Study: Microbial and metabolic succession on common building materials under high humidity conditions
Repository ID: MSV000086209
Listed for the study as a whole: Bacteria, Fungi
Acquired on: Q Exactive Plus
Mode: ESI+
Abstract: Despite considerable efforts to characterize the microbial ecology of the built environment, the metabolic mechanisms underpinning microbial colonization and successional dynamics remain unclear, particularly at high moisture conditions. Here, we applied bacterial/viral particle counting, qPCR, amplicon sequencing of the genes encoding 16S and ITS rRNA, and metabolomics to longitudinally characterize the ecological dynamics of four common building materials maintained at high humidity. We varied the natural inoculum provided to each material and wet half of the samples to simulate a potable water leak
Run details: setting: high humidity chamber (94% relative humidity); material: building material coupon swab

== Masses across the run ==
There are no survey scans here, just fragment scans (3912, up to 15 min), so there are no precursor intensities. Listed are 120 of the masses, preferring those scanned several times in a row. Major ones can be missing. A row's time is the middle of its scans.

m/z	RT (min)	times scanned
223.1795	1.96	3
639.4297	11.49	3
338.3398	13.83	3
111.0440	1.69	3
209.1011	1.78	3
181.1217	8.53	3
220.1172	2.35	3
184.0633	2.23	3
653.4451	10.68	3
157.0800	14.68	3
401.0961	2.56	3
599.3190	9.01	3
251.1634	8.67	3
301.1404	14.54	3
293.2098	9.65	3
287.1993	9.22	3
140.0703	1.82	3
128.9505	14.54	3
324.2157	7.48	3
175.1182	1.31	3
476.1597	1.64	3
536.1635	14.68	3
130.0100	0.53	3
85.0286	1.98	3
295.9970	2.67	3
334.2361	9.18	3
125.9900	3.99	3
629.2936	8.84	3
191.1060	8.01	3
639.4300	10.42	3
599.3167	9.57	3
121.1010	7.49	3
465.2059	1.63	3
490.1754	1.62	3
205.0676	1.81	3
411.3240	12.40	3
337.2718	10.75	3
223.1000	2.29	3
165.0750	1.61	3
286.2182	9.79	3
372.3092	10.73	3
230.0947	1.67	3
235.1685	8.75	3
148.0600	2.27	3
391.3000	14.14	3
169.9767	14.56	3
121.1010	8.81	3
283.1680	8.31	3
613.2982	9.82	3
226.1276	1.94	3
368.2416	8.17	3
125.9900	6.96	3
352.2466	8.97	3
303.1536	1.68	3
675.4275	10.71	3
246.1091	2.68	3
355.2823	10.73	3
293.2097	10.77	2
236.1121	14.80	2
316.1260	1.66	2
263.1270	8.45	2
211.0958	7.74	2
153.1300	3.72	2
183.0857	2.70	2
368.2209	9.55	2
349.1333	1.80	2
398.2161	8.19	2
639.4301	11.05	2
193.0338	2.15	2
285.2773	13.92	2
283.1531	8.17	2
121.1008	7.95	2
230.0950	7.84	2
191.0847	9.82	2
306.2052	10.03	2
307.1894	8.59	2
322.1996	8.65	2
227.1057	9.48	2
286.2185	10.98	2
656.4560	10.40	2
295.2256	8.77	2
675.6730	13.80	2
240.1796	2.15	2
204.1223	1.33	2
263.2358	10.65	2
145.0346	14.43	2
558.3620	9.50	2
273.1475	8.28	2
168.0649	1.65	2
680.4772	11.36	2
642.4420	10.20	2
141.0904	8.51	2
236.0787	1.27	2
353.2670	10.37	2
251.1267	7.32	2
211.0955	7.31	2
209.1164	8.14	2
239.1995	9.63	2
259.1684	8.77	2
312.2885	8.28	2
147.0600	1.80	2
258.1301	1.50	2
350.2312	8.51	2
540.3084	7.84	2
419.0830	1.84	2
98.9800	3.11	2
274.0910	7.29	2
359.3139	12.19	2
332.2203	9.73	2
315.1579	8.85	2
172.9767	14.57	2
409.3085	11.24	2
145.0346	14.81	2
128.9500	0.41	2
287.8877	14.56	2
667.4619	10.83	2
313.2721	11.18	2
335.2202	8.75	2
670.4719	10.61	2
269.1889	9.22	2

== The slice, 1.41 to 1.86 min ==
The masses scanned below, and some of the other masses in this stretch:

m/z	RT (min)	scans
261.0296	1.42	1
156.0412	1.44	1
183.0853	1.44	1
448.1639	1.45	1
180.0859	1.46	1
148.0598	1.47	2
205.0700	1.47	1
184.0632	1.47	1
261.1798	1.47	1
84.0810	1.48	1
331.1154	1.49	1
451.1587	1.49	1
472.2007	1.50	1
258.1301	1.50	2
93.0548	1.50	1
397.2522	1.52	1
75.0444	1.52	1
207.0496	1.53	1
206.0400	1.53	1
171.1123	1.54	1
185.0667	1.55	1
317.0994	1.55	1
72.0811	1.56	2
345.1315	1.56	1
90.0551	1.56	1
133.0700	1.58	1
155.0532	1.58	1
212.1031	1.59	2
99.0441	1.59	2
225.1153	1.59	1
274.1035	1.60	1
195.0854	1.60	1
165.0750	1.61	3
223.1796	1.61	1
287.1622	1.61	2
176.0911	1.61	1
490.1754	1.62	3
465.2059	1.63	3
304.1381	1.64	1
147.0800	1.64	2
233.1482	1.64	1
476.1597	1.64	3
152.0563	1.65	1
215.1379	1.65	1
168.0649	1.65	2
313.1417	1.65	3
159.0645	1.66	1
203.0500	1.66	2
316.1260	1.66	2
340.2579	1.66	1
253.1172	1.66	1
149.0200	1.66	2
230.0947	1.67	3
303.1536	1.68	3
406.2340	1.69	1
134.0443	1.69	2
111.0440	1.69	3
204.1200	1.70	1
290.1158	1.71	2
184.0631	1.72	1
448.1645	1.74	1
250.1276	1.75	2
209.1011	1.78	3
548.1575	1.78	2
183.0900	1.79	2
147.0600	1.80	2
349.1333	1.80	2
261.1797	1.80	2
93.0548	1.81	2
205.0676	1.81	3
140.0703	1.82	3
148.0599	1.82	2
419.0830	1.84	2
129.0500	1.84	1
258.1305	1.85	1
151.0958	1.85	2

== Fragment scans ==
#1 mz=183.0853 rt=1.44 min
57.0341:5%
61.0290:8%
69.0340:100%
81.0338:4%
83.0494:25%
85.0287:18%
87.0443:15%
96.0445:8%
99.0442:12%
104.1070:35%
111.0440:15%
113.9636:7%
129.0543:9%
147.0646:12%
C6H14O6, [M+H]+: Mannitol or an isomer (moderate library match). OCC(O)C(O)C(O)C(O)CO.
Annotated peaks:
  57.0341 C3H5O+
  61.0290 C2H5O2+
  69.0340 C4H5O+
  81.0338 C5H5O+
  83.0494 C5H7O+
  85.0287 C4H5O2+
  87.0443 C4H7O2+
  99.0442 C5H7O2+
  111.0440 C6H7O2+
  129.0543 C6H9O3+
  147.0646 C6H11O4+

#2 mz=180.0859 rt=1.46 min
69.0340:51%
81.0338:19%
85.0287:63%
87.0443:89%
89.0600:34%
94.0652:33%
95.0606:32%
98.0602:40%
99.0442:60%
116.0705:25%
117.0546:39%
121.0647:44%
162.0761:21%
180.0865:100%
Composition C6H14NO5+; not identified further. Estimated probability 1.00.
Annotated peaks:
  69.0340 C4H5O+
  81.0338 C5H5O+
  85.0287 C4H5O2+
  87.0443 C4H7O2+
  89.0600 C4H9O2+
  98.0602 C5H8NO+
  99.0442 C5H7O2+
  116.0705 C5H10NO2+
  117.0546 C5H9O3+
  162.0761 C6H12NO4+
  180.0865 C6H14NO5+ precursor
Structure candidates, most likely first:
  0.17 1,6-anhydro-b-glucose, OC1C2COC(O2)C(O)C1O as [M+NH4]+
  0.05 2-amino-6-(hydroxymethyl)oxane-3,4,5-triol, NC1OC(CO)C(O)C(O)C1O as [M+H]+
  0.78 not listed

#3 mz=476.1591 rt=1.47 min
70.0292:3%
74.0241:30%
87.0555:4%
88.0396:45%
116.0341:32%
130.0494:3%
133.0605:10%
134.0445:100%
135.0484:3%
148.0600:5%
Fragments with one fitting formula: 116.0341 C4H6NO3+, 88.0396 C3H6NO2+, 74.0241 C2H4NO2+. Ranked ion formulas (unconfirmed): C29H22N3O4+ 0.30. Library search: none.

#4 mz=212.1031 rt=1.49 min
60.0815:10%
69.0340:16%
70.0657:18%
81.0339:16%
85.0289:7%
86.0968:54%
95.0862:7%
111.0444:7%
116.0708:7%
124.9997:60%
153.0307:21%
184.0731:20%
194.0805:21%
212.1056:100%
Composition C7H19NO4P+; not identified further. Estimated probability 0.96.
Annotated peaks:
  60.0815 C3H10N+
  69.0340 C4H5O+
  70.0657 C4H8N+
  81.0339 C5H5O+
  86.0968 C5H12N+
  95.0862 C7H11+
  124.9997 C2H6O4P+
  153.0307 C4H10O4P+
  184.0731 C5H15NO4P+
  212.1056 C7H19NO4P+ precursor
Structure candidates for C7H19NO4P [M]+, most likely first:
  0.32 2-[ethoxy(hydroxy)phosphoryl]oxyethyl-trimethylazanium, CCOP(=O)(O)OCC[N+](C)(C)C
  0.68 not listed

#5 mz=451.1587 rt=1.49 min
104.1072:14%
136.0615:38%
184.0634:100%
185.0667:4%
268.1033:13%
Fragments with one fitting formula: 136.0615 C5H6N5+, 104.1072 C5H14NO+. Possible markers: 136.0615 (protonated adenine). No formula scored well. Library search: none.

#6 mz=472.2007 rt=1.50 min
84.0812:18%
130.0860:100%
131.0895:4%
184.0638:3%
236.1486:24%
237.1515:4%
Tentative composition C18H34NO13+. Estimated probability 0.87.
Annotated peaks:
  84.0812 C5H10N+
  130.0860 C6H12NO2+
  236.1486 C10H22NO5+

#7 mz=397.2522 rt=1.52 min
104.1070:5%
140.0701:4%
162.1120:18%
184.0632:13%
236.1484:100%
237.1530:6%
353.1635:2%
Fragments with one fitting formula: 104.1070 C5H14NO+. Ranked ion formulas (unconfirmed): C17H37N2O8+ 0.11. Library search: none.

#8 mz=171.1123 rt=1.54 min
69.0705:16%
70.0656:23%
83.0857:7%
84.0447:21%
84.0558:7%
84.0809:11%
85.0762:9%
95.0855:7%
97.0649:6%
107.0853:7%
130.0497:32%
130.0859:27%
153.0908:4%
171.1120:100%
Tentative composition C8H15N2O2+. Estimated probability 0.86.
Annotated peaks:
  69.0705 C5H9+
  70.0656 C4H8N+
  83.0857 C6H11+
  84.0447 C4H6NO+
  84.0809 C5H10N+
  85.0762 C4H9N2+
  95.0855 C7H11+
  97.0649 C6H9O+
  130.0859 C6H12NO2+
  171.1120 C8H15N2O2+ precursor

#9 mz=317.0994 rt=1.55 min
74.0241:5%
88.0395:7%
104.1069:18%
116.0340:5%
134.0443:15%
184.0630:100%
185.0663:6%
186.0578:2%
Fragments with one fitting formula: 104.1069 C5H14NO+, 88.0395 C3H6NO2+. Possible markers: 104.1069 (choline). No formula scored well. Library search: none.

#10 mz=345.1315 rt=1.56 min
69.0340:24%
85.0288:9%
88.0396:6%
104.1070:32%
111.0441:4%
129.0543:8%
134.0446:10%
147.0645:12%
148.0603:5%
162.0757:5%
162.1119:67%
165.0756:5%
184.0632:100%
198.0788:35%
Fragments with one fitting formula: 129.0543 C6H9O3+, 104.1070 C5H14NO+, 88.0396 C3H6NO2+, 85.0288 C4H5O2+, 69.0340 C4H5O+. Possible markers: 104.1070 (choline). No formula scored well. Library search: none.

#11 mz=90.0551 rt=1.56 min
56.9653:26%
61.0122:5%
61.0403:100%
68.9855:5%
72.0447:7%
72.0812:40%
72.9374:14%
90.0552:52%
Composition C3H8NO2+; not identified further. A better scan would help confirm this. Some main peaks are unassigned, so the spectrum may be mixed.

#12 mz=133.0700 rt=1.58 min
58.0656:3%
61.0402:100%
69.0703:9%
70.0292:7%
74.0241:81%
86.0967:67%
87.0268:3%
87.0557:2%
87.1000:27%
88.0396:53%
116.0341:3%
Fragments with one fitting formula: 69.0703 C5H9+. No formula scored well. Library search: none.

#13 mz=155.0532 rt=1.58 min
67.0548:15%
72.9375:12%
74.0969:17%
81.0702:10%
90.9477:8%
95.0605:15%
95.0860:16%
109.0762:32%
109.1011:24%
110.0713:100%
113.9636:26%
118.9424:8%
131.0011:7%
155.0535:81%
Composition C3H8N4NaO2+; not identified further. Another ion of the same compound would help confirm this. Some main peaks are unassigned, so the spectrum may be mixed.

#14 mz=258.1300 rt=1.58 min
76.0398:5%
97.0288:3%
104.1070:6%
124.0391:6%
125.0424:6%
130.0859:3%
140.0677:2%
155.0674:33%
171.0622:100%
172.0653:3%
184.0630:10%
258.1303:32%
Tentative composition C10H21NNaO5+. Another ion of the same compound would help confirm this. Estimated probability 0.83.
Annotated peaks:
  76.0398 C2H6NO2+
  104.1070 C5H14NO+
  124.0391 C6H6NO2+
  155.0674 C6H12NaO3+
  171.0622 C6H12NaO4+
  258.1303 C10H21NNaO5+ precursor

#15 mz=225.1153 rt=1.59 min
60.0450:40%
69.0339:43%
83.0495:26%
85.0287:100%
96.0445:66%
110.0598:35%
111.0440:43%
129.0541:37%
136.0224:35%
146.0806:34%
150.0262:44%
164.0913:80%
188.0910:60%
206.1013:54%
No formula scored well. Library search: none.

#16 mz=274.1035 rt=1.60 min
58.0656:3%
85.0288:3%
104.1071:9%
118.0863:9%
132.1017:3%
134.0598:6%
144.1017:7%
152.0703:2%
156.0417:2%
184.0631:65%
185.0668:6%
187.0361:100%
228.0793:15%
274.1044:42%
Tentative composition C13H17NNaO4+. A better scan would help confirm this. Estimated probability 0.74.
Annotated peaks:
  104.1071 C5H14NO+
  118.0863 C5H12NO2+
  134.0598 C8H8NO+
  144.1017 C7H14NO2+
  187.0361 C9H8NaO3+
  274.1044 C13H17NNaO4+ precursor
Structure candidates for C13H17NO4 [M+Na]+, most likely first:
  0.12 2-hydroxy-3-methoxy-5-(morpholin-4-ylmethyl)benzaldehyde, COc1cc(CN2CCOCC2)cc(C=O)c1O
  0.88 not listed

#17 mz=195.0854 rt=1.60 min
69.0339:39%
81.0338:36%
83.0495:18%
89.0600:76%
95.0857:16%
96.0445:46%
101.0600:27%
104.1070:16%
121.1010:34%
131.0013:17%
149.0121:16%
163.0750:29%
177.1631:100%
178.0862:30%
Ion C7H15O6+, likely [M+H]+ of C7H14O6; structure open.

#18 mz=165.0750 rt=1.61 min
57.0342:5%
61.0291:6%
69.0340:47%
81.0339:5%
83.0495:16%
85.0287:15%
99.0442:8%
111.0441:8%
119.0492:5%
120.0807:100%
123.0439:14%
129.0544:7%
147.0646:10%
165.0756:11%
Neutral losses: H2O to 147.0646. Fragments with one fitting formula: 99.0442 C5H7O2+, 61.0291 C2H5O2+. No formula scored well. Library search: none.

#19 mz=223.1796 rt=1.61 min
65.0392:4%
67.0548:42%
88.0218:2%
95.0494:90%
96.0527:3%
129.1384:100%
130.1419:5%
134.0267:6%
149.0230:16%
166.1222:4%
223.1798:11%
Ion C13H23N2O+, likely [M+H]+ of C13H22N2O; structure open. Estimated probability 0.99.
Annotated peaks:
  67.0548 C5H7+
  95.0494 C6H7O+
  129.1384 C7H17N2+
  223.1798 C13H23N2O+ precursor
Structure candidates for C13H22N2O [M+H]+, most likely first:
  0.28 Nigragillin, CC=CC=CC(=O)N1CC(C)N(C)CC1C
  0.10 1-(2,4,6-trimethylpiperazin-1-yl)hexa-2,4-dien-1-one, CC=CC=CC(=O)N1C(C)CN(C)CC1C
  0.62 not listed

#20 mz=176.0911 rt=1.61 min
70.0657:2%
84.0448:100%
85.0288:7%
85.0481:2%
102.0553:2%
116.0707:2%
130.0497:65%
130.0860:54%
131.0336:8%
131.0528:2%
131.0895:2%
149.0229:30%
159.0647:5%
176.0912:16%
[M+H]+ of C7H13NO4, probably Poly(gamma-ethyl L-glutamate), CCOC(=O)CCC(N)C(=O)O. Estimated probability 0.76. Likely class: Carboxylic acids and derivatives.
Annotated peaks:
  84.0448 C4H6NO+
  85.0288 C4H5O2+
  130.0497 C5H8NO3+
  130.0860 C6H12NO2+
  131.0336 C5H7O4+
  159.0647 C7H11O4+
  176.0912 C7H14NO4+ precursor
Structure candidates for C7H13NO4 [M+H]+, most likely first:
  0.76 Poly(gamma-ethyl L-glutamate), CCOC(=O)CCC(N)C(=O)O
  0.24 not listed

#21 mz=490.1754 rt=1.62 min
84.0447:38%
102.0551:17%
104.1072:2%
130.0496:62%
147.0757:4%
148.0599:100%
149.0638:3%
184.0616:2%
Likely magnesium adduct ion: MgC17H30N4O11+. Estimated probability 0.56.

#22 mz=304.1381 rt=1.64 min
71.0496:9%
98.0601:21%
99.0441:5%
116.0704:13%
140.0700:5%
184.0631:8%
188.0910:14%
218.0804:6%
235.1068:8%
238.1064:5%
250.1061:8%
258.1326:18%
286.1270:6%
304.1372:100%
Composition C13H22NO7+; not identified further. Estimated probability 1.00. Likely class: Carboxylic acids and derivatives.
Annotated peaks:
  71.0496 C4H7O+
  98.0601 C5H8NO+
  99.0441 C5H7O2+
  116.0704 C5H10NO2+
  140.0700 C7H10NO2+
  188.0910 C8H14NO4+
  218.0804 C12H12NO3+
  238.1064 C12H16NO4+
  250.1061 C13H16NO4+
  258.1326 C12H20NO5+
  286.1270 C13H20NO6+
  304.1372 C13H22NO7+ precursor

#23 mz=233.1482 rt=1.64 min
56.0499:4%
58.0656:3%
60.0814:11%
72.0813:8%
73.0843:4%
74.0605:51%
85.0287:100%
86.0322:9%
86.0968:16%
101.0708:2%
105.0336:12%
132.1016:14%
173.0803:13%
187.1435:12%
Ion C10H21N2O4+, likely [M+H]+ of C10H20N2O4; structure open. Estimated probability 0.99.
Annotated peaks:
  60.0814 C3H10N+
  72.0813 C4H10N+
  74.0605 C3H8NO+
  85.0287 C4H5O2+
  86.0968 C5H12N+
  105.0336 C7H5O+
  132.1016 C6H14NO2+
  173.0803 C8H13O4+
  187.1435 C9H19N2O2+

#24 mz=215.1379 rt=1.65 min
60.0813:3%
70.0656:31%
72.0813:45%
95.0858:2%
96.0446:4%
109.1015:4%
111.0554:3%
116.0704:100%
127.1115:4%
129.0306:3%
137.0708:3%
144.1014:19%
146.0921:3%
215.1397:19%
[M+H]+ of C10H18N2O3; probably Valylproline, CC(C)C(N)C(=O)N1CCCC1C(=O)O or a near isomer. Estimated probability 0.73. Likely class: Carboxylic acids and derivatives.
Annotated peaks:
  70.0656 C4H8N+
  72.0813 C4H10N+
  116.0704 C5H10NO2+
  127.1115 C8H15O+
  144.1014 C7H14NO2+
  215.1397 C10H19N2O3+ precursor

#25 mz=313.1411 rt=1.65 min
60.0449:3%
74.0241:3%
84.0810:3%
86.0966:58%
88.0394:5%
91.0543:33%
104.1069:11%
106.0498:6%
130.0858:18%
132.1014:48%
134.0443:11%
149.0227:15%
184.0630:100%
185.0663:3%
Fragments with one fitting formula: 106.0498 C3H8NO3+, 104.1069 C5H14NO+, 91.0543 C7H7+, 88.0394 C3H6NO2+, 86.0966 C5H12N+. Possible markers: 91.0543 (benzyl or tropylium), 86.0966 (leucine or isoleucine immonium). No formula scored well. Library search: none.

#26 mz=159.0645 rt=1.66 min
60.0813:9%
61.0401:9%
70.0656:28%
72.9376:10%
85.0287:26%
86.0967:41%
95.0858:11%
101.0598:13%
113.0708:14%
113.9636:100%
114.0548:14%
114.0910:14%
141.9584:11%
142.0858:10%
Elutes with scan 20, and together they fit one molecule, C7H13NO4, as [M+H]+ there and [M+H-NH3]+ here. From this scan alone: Fragments with one fitting formula: 114.0548 C5H8NO2+, 113.0708 C5H9N2O+, 101.0598 C5H9O2+, 85.0287 C4H5O2+. Possible markers: 85.0287 (the acylcarnitine marker). No formula scored well. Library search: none.

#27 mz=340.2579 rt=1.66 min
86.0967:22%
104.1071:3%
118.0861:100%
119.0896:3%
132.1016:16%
Tentative composition C18H34N3O3+. Estimated probability 0.58.
Annotated peaks:
  86.0967 C5H12N+
  118.0861 C5H12NO2+
  132.1016 C6H14NO2+

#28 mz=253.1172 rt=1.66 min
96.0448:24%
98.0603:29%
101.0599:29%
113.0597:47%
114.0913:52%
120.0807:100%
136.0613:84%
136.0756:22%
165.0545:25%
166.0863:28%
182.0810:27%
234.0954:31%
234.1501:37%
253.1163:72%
Fragments with one fitting formula: 136.0756 C8H10NO+, 120.0807 C8H10N+, 114.0913 C6H12NO+, 113.0597 C6H9O2+, 101.0599 C5H9O2+, 98.0603 C5H8NO+, 96.0448 C5H6NO+. Possible markers: 136.0756 (tyrosine immonium), 120.0807 (phenylalanine immonium). No formula scored well. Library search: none.

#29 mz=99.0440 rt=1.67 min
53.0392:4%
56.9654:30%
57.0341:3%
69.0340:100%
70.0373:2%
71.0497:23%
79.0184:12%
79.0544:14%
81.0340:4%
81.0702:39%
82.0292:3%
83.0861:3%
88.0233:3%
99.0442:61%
Tentative composition C5H7O2+. Estimated probability 0.62.
Annotated peaks:
  53.0392 C4H5+
  69.0340 C4H5O+
  71.0497 C4H7O+
  81.0340 C5H5O+
  99.0442 C5H7O2+ precursor

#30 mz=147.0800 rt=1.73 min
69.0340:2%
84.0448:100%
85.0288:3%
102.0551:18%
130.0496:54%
No formula scored well. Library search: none.

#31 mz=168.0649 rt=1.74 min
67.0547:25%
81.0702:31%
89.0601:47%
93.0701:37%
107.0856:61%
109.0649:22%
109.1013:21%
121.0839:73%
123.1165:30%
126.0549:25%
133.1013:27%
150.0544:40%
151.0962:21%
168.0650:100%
Ion C8H10NO3+, likely [M+H]+ of C8H9NO3; structure open.

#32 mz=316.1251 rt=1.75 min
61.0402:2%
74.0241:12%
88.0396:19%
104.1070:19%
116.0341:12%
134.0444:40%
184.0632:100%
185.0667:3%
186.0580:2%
Fragments with one fitting formula: 116.0341 C4H6NO3+, 104.1070 C5H14NO+, 88.0396 C3H6NO2+, 74.0241 C2H4NO2+. Possible markers: 104.1070 (choline). No formula scored well. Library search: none.

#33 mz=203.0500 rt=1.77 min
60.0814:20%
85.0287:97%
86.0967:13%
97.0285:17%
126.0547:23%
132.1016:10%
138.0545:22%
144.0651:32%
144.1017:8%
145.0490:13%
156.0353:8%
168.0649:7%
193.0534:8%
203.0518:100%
Fragments with one fitting formula: 144.0651 C6H10NO3+, 126.0547 C6H8NO2+, 97.0285 C5H5O2+, 85.0287 C4H5O2+, 60.0814 C3H10N+. Possible markers: 85.0287 (the acylcarnitine marker). No formula scored well. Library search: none.

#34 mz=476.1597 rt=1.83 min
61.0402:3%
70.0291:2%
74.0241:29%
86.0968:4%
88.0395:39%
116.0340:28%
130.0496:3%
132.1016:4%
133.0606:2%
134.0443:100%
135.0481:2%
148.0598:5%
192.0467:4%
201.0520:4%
Fragments with one fitting formula: 116.0340 C4H6NO3+, 88.0395 C3H6NO2+, 74.0241 C2H4NO2+. No formula scored well. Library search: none.

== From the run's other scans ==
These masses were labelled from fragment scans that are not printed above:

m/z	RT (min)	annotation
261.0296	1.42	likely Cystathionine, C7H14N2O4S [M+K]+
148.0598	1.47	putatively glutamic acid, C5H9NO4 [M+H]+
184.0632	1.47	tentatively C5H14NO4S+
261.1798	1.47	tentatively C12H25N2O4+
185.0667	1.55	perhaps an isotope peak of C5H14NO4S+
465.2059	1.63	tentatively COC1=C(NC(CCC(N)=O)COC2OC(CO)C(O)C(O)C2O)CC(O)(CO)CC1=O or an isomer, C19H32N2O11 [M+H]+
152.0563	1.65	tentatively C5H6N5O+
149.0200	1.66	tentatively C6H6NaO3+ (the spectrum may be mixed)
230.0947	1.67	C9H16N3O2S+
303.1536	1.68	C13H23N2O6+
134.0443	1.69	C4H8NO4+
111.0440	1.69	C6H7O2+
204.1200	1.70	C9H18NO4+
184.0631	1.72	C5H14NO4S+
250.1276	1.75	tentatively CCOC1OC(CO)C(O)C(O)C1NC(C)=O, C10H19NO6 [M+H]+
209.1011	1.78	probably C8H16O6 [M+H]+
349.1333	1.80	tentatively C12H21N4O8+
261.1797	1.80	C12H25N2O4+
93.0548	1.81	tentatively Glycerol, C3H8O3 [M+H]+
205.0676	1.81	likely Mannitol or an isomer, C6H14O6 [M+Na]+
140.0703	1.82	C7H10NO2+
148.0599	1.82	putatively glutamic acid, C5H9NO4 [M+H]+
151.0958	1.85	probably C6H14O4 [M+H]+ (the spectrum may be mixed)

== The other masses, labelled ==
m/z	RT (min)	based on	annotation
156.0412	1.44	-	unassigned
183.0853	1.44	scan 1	tentatively Mannitol or an isomer, C6H14O6 [M+H]+
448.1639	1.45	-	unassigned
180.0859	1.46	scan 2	C6H14NO5+
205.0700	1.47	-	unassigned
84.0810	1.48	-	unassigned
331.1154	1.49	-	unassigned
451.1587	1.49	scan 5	unassigned
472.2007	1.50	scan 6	tentatively C18H34NO13+
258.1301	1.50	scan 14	tentatively C10H21NNaO5+
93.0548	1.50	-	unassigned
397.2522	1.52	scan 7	unassigned
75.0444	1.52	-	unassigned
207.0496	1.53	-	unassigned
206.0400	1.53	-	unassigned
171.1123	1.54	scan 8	tentatively C8H15N2O2+
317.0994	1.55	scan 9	unassigned
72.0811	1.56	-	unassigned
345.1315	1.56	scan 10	unassigned
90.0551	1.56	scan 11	probably C3H8NO2+ (the spectrum may be mixed)
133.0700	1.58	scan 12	unassigned
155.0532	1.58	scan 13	probably C3H8N4NaO2+ (the spectrum may be mixed)
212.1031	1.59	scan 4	C7H19NO4P+
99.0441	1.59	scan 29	tentatively C5H7O2+
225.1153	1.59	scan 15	unassigned
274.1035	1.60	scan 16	tentatively C13H17NNaO4+
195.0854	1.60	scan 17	probably C7H14O6 [M+H]+
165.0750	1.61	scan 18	unassigned
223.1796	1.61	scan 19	probably C13H22N2O [M+H]+
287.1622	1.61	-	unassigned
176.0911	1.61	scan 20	likely Poly(gamma-ethyl L-glutamate), C7H13NO4 [M+H]+
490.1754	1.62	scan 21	probably a magnesium adduct ion
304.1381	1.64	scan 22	C13H22NO7+
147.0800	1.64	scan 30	unassigned
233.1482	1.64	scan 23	probably C10H20N2O4 [M+H]+
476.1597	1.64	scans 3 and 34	unassigned
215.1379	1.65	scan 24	likely Valylproline or an isomer, C10H18N2O3 [M+H]+
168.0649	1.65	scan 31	probably C8H9NO3 [M+H]+
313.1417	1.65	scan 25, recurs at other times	unassigned (perhaps background, or a peak's tail)
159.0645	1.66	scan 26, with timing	probably [M+H-NH3]+ of the molecule that gives 176.0911 (likely Poly(gamma-ethyl L-glutamate))
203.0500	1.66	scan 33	unassigned
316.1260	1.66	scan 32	unassigned
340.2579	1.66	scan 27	tentatively C18H34N3O3+
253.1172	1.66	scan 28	unassigned
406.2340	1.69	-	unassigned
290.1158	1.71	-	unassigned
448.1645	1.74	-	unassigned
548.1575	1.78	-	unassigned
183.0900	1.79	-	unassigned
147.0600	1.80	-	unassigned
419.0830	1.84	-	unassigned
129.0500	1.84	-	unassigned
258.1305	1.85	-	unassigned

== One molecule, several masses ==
- At 1.61 min, 2 masses probably come from one molecule, likely Poly(gamma-ethyl L-glutamate) (C7H13NO4): 176.0911 [M+H]+ and 159.0645 [M+H-NH3]+.